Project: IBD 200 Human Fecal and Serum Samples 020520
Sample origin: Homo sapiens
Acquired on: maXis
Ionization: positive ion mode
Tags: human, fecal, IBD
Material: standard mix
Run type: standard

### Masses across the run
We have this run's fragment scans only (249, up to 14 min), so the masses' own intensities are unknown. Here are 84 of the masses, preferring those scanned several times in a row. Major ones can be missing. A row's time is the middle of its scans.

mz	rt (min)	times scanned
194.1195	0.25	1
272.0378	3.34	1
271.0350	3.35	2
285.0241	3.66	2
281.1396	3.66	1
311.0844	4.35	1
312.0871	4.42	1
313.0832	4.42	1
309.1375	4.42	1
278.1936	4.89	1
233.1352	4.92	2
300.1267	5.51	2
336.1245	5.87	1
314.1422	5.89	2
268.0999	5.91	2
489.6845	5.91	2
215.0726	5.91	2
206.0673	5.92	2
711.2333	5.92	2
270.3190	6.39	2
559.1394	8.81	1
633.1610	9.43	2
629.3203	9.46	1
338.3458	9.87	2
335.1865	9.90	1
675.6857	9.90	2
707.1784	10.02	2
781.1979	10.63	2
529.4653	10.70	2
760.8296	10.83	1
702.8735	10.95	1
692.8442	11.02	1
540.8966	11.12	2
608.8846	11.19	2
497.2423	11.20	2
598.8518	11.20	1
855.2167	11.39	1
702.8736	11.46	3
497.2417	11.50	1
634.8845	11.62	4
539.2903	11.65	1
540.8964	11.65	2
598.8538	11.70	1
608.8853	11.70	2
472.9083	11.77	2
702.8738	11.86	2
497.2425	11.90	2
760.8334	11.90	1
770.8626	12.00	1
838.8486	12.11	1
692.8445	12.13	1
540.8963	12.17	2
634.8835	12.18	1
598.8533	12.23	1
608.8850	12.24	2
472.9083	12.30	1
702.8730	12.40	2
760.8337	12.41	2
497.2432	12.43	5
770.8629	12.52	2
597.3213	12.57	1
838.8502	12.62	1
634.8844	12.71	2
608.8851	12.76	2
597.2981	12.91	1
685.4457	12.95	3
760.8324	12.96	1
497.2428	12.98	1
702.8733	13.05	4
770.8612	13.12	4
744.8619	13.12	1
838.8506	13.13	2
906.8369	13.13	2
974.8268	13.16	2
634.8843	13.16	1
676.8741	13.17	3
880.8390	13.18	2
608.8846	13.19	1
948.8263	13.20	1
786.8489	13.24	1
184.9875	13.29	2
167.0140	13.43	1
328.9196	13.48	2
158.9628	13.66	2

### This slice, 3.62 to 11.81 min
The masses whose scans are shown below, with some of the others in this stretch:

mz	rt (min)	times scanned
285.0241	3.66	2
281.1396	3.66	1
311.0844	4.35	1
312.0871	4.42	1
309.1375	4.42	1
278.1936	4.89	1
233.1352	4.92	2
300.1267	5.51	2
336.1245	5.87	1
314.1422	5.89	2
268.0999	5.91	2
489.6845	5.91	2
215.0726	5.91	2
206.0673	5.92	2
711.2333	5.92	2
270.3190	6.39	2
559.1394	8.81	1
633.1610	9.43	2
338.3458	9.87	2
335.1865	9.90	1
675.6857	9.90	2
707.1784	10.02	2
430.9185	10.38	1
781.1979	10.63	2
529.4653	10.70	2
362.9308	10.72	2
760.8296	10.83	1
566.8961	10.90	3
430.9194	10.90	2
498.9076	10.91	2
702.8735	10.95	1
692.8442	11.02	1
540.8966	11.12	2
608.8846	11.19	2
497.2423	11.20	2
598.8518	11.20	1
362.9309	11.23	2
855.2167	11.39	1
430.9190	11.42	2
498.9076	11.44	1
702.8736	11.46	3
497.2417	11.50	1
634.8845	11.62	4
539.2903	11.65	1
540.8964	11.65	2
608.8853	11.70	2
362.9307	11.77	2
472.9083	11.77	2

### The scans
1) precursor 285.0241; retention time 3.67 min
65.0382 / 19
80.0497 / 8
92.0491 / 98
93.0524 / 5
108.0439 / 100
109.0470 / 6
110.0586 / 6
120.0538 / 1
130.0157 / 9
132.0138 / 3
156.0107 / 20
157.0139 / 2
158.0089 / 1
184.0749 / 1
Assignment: Tentatively Sulfachloropyridazine, Nc1ccc(S(=O)(=O)Nc2ccc(Cl)nn2)cc1 (C10H9ClN4O2S, [M+H]+). This scan alone may not settle the call. (p = 0.60).
Candidates for C10H9ClN4O2S [M+H]+, with the chance of each:
- 0.60 Sulfachloropyridazine, Nc1ccc(S(=O)(=O)Nc2ccc(Cl)nn2)cc1
- 0.03 Sulfaclozine, Nc1ccc(S(=O)(=O)Nc2cncc(Cl)n2)cc1
- 0.37 something else
Fragment ions:
- 65.0382 C5H5+
- 80.0497 C5H6N+
- 92.0491 C6H6N+ loss of C4H4ClN3O2S
- 108.0439 C6H6NO+ loss of C4H4ClN3OS
- 130.0157 C4H5ClN3+ loss of C6H5NO2S
- 156.0107 C6H6NO2S+ loss of C4H4ClN3

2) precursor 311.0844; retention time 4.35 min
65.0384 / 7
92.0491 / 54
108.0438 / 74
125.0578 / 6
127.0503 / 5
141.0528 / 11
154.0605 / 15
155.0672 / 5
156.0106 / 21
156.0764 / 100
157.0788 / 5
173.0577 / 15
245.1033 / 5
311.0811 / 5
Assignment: Tentatively Sulfadimethoxine, COc1cc(NS(=O)(=O)c2ccc(N)cc2)nc(OC)n1 (C12H14N4O4S, [M+H]+). This scan alone may not settle the call. (p = 0.60).
Candidates for C12H14N4O4S [M+H]+, with the chance of each:
- 0.60 Sulfadimethoxine, COc1cc(NS(=O)(=O)c2ccc(N)cc2)nc(OC)n1
- 0.06 Sulfadoxine, COc1ncnc(NS(=O)(=O)c2ccc(N)cc2)c1OC
- 0.05 sulphamoprine, COc1cc(OC)nc(NS(=O)(=O)c2ccc(N)cc2)n1
- 0.29 something else
Fragment ions:
- 65.0384 C5H5+
- 92.0491 C6H6N+
- 108.0438 C6H6NO+
- 127.0503 C5H7N2O2+ loss of C7H8N2O2S
- 154.0605 C6H8N3O2+ loss of C6H7NO2S
- 156.0106 C6H6NO2S+ loss of C6H9N3O2
- 156.0764 C6H10N3O2+ loss of C6H5NO2S
- 245.1033 C12H13N4O2+ loss of H2O2S
- 311.0811 precursor

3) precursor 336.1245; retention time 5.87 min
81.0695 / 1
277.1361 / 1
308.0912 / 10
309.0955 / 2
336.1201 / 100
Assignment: Tentatively Coumarin 314, CCOC(=O)c1cc2cc3c4c(c2oc1=O)CCCN4CCC3 (C18H19NO4, [M+Na]+). This ion alone may not settle the call. (p = 0.70).
Fragment ions:
- 81.0695 C6H9+
- 308.0912 C16H15NNaO4+ loss of C2H4
- 336.1201 precursor

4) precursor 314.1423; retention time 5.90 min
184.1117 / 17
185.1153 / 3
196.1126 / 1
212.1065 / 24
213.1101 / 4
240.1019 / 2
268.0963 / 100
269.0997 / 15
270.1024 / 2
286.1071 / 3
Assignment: Elutes with scan 3, and the two masses fit one molecule, C18H19NO4, as [M+Na]+ there and [M+H]+ here. Likely Coumarin 314, CCOC(=O)c1cc2cc3c4c(c2oc1=O)CCCN4CCC3 (C18H19NO4, [M+H]+). (p = 0.89). Likely class: Coumarins and derivatives.
Candidates for C18H19NO4 [M+H]+, with the chance of each:
- 0.89 Coumarin 314, CCOC(=O)c1cc2cc3c4c(c2oc1=O)CCCN4CCC3
- 0.11 something else
Fragment ions:
- 184.1117 C13H14N+ loss of C5H6O4
- 212.1065 C14H14NO+ loss of C4H6O3
- 268.0963 C16H14NO3+ loss of C2H6O

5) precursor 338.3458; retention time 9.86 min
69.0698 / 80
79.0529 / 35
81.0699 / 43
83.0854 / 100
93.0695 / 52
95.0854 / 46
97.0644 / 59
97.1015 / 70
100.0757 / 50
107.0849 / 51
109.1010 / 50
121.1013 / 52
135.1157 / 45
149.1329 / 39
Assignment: Likely formula C22H43NO ([M+H]+, ion C22H44NO+). (p = 0.72).
Fragment ions:
- 69.0698 C5H9+
- 79.0529 C6H7+
- 81.0699 C6H9+
- 83.0854 C6H11+
- 93.0695 C7H9+
- 95.0854 C7H11+
- 97.0644 C6H9O+
- 97.1015 C7H13+
- 100.0757 C5H10NO+
- 107.0849 C8H11+
- 109.1010 C8H13+
- 121.1013 C9H13+
- 135.1157 C10H15+
- 149.1329 C11H17+

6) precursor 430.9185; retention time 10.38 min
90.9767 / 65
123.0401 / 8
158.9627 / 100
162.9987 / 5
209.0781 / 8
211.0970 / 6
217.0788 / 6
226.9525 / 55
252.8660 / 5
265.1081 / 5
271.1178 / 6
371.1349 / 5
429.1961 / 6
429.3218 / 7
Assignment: Reads as salt cluster ion (C6H6O12Na7+). (p = 0.84)

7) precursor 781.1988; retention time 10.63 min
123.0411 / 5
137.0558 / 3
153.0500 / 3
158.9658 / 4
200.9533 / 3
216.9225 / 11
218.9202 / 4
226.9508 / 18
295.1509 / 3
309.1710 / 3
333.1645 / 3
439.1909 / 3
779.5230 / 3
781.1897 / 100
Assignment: Reads as siloxane background ion. This scan alone may not settle the call. (p = 0.93)

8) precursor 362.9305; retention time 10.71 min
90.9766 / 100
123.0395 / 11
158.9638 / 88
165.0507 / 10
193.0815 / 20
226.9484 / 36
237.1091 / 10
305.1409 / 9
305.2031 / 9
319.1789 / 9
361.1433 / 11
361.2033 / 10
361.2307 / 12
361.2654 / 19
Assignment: Reads as inorganic or metal-containing ion. This scan alone may not settle the call. (p = 0.71)

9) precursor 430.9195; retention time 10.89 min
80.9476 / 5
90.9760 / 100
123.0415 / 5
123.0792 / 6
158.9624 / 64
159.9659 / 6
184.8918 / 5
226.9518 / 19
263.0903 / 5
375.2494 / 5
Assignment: Reads as salt cluster ion (C6H6O12Na7+). (p = 0.84)

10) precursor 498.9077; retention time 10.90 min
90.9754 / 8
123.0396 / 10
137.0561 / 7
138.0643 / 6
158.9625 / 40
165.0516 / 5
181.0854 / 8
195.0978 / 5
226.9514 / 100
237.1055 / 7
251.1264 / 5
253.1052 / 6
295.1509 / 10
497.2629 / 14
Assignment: Reads as inorganic or metal-containing ion. This scan alone may not settle the call. (p = 0.62)

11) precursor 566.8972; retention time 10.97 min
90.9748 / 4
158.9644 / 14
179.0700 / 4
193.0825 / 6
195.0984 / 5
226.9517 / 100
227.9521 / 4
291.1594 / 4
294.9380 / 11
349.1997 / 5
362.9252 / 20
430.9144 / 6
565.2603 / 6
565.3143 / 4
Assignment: Reads as inorganic or metal-containing ion. (p = 0.80)

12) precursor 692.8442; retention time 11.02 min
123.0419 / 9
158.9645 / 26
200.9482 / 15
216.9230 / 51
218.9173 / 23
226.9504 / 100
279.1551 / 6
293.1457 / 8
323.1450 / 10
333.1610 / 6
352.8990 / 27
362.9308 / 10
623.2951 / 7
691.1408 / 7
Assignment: Reads as inorganic or metal-containing ion. (p = 0.80)

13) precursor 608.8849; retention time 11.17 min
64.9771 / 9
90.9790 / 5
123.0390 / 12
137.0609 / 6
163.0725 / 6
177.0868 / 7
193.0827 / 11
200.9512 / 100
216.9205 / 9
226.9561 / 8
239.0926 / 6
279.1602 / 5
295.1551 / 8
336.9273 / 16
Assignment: Reads as inorganic or metal-containing ion. This scan alone may not settle the call. (p = 0.78)

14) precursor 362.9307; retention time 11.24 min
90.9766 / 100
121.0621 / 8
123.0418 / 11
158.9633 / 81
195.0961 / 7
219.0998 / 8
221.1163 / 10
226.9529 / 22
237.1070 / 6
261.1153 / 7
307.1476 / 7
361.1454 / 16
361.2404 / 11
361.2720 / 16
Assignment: Reads as inorganic or metal-containing ion. (p = 0.80)

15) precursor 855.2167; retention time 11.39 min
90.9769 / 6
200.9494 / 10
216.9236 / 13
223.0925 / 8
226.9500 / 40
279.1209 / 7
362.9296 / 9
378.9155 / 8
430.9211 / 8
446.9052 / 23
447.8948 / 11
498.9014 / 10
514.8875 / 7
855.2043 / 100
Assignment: Reads as siloxane background ion. This scan alone may not settle the call. (p = 0.92)

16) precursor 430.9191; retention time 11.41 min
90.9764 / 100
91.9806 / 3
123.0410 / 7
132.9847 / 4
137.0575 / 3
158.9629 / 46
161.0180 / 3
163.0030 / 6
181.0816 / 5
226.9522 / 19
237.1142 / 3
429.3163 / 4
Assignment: Reads as salt cluster ion (C6H6O12Na7+). (p = 0.84)

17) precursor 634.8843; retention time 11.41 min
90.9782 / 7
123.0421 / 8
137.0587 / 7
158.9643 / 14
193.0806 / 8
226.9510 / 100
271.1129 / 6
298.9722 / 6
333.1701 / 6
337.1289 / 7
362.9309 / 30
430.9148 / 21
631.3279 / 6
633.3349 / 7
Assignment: Reads as inorganic or metal-containing ion. (p = 0.80)

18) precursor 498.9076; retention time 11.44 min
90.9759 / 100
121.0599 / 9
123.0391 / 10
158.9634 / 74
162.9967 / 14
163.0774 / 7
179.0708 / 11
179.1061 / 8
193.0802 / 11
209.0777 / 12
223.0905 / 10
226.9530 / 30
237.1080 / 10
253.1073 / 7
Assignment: Reads as inorganic or metal-containing ion. (p = 0.80)

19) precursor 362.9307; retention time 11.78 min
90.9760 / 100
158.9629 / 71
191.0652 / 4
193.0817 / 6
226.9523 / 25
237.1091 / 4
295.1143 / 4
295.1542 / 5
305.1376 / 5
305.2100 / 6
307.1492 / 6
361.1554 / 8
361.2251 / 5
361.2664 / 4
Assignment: Reads as inorganic or metal-containing ion. (p = 0.80)

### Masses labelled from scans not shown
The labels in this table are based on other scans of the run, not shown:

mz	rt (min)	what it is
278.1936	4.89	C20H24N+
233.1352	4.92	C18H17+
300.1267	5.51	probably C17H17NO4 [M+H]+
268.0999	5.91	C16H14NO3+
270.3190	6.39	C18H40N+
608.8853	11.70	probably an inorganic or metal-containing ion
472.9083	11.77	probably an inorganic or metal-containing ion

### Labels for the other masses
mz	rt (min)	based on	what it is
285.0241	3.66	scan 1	tentatively Sulfachloropyridazine, C10H9ClN4O2S [M+H]+, often an added standard
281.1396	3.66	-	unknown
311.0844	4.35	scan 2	tentatively Sulfadimethoxine, C12H14N4O4S [M+H]+, often an added standard
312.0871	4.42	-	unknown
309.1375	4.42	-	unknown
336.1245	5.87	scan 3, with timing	probably [M+Na]+ of the molecule that gives 314.1422 (likely Coumarin 314), usually a lab contaminant
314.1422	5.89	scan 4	likely Coumarin 314, C18H19NO4 [M+H]+, usually a lab contaminant
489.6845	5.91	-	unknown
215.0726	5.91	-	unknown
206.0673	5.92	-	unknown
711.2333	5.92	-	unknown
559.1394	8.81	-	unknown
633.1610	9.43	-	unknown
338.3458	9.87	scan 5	probably C22H43NO [M+H]+
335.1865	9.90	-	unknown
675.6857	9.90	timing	probably [2M+H]+ of the molecule that gives 338.3458 (C22H43NO)
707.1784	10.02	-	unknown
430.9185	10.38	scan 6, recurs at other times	probably a salt cluster ion (perhaps background, or a peak's tail)
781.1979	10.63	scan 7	probably a siloxane background ion
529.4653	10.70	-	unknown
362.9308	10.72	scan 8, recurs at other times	probably an inorganic or metal-containing ion (perhaps background, or a peak's tail)
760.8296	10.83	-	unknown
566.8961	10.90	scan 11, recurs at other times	probably an inorganic or metal-containing ion (perhaps background, or a peak's tail)
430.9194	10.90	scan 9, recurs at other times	probably a salt cluster ion (perhaps background, or a peak's tail)
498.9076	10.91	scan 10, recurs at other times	probably an inorganic or metal-containing ion (perhaps background, or a peak's tail)
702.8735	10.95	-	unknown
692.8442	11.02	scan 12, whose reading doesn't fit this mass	unknown
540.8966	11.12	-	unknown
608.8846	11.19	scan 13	probably an inorganic or metal-containing ion
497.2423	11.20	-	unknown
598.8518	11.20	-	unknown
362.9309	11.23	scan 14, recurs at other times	probably an inorganic or metal-containing ion (perhaps background, or a peak's tail)
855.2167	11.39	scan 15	probably a siloxane background ion
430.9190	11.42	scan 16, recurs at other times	probably a salt cluster ion (perhaps background, or a peak's tail)
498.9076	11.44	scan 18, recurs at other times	probably an inorganic or metal-containing ion (perhaps background, or a peak's tail)
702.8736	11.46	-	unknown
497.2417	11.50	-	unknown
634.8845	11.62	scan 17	probably an inorganic or metal-containing ion
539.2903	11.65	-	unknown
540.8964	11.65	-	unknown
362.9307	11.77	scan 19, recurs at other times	probably an inorganic or metal-containing ion (perhaps background, or a peak's tail)

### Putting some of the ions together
- At 5.89 min, 2 masses probably come from one molecule, likely Coumarin 314 (C18H19NO4), usually a lab contaminant: 314.1422 [M+H]+ and 336.1245 [M+Na]+.
- At 9.87 min, 2 masses probably come from one molecule, C22H43NO: 338.3458 [M+H]+ and 675.6857 [2M+H]+.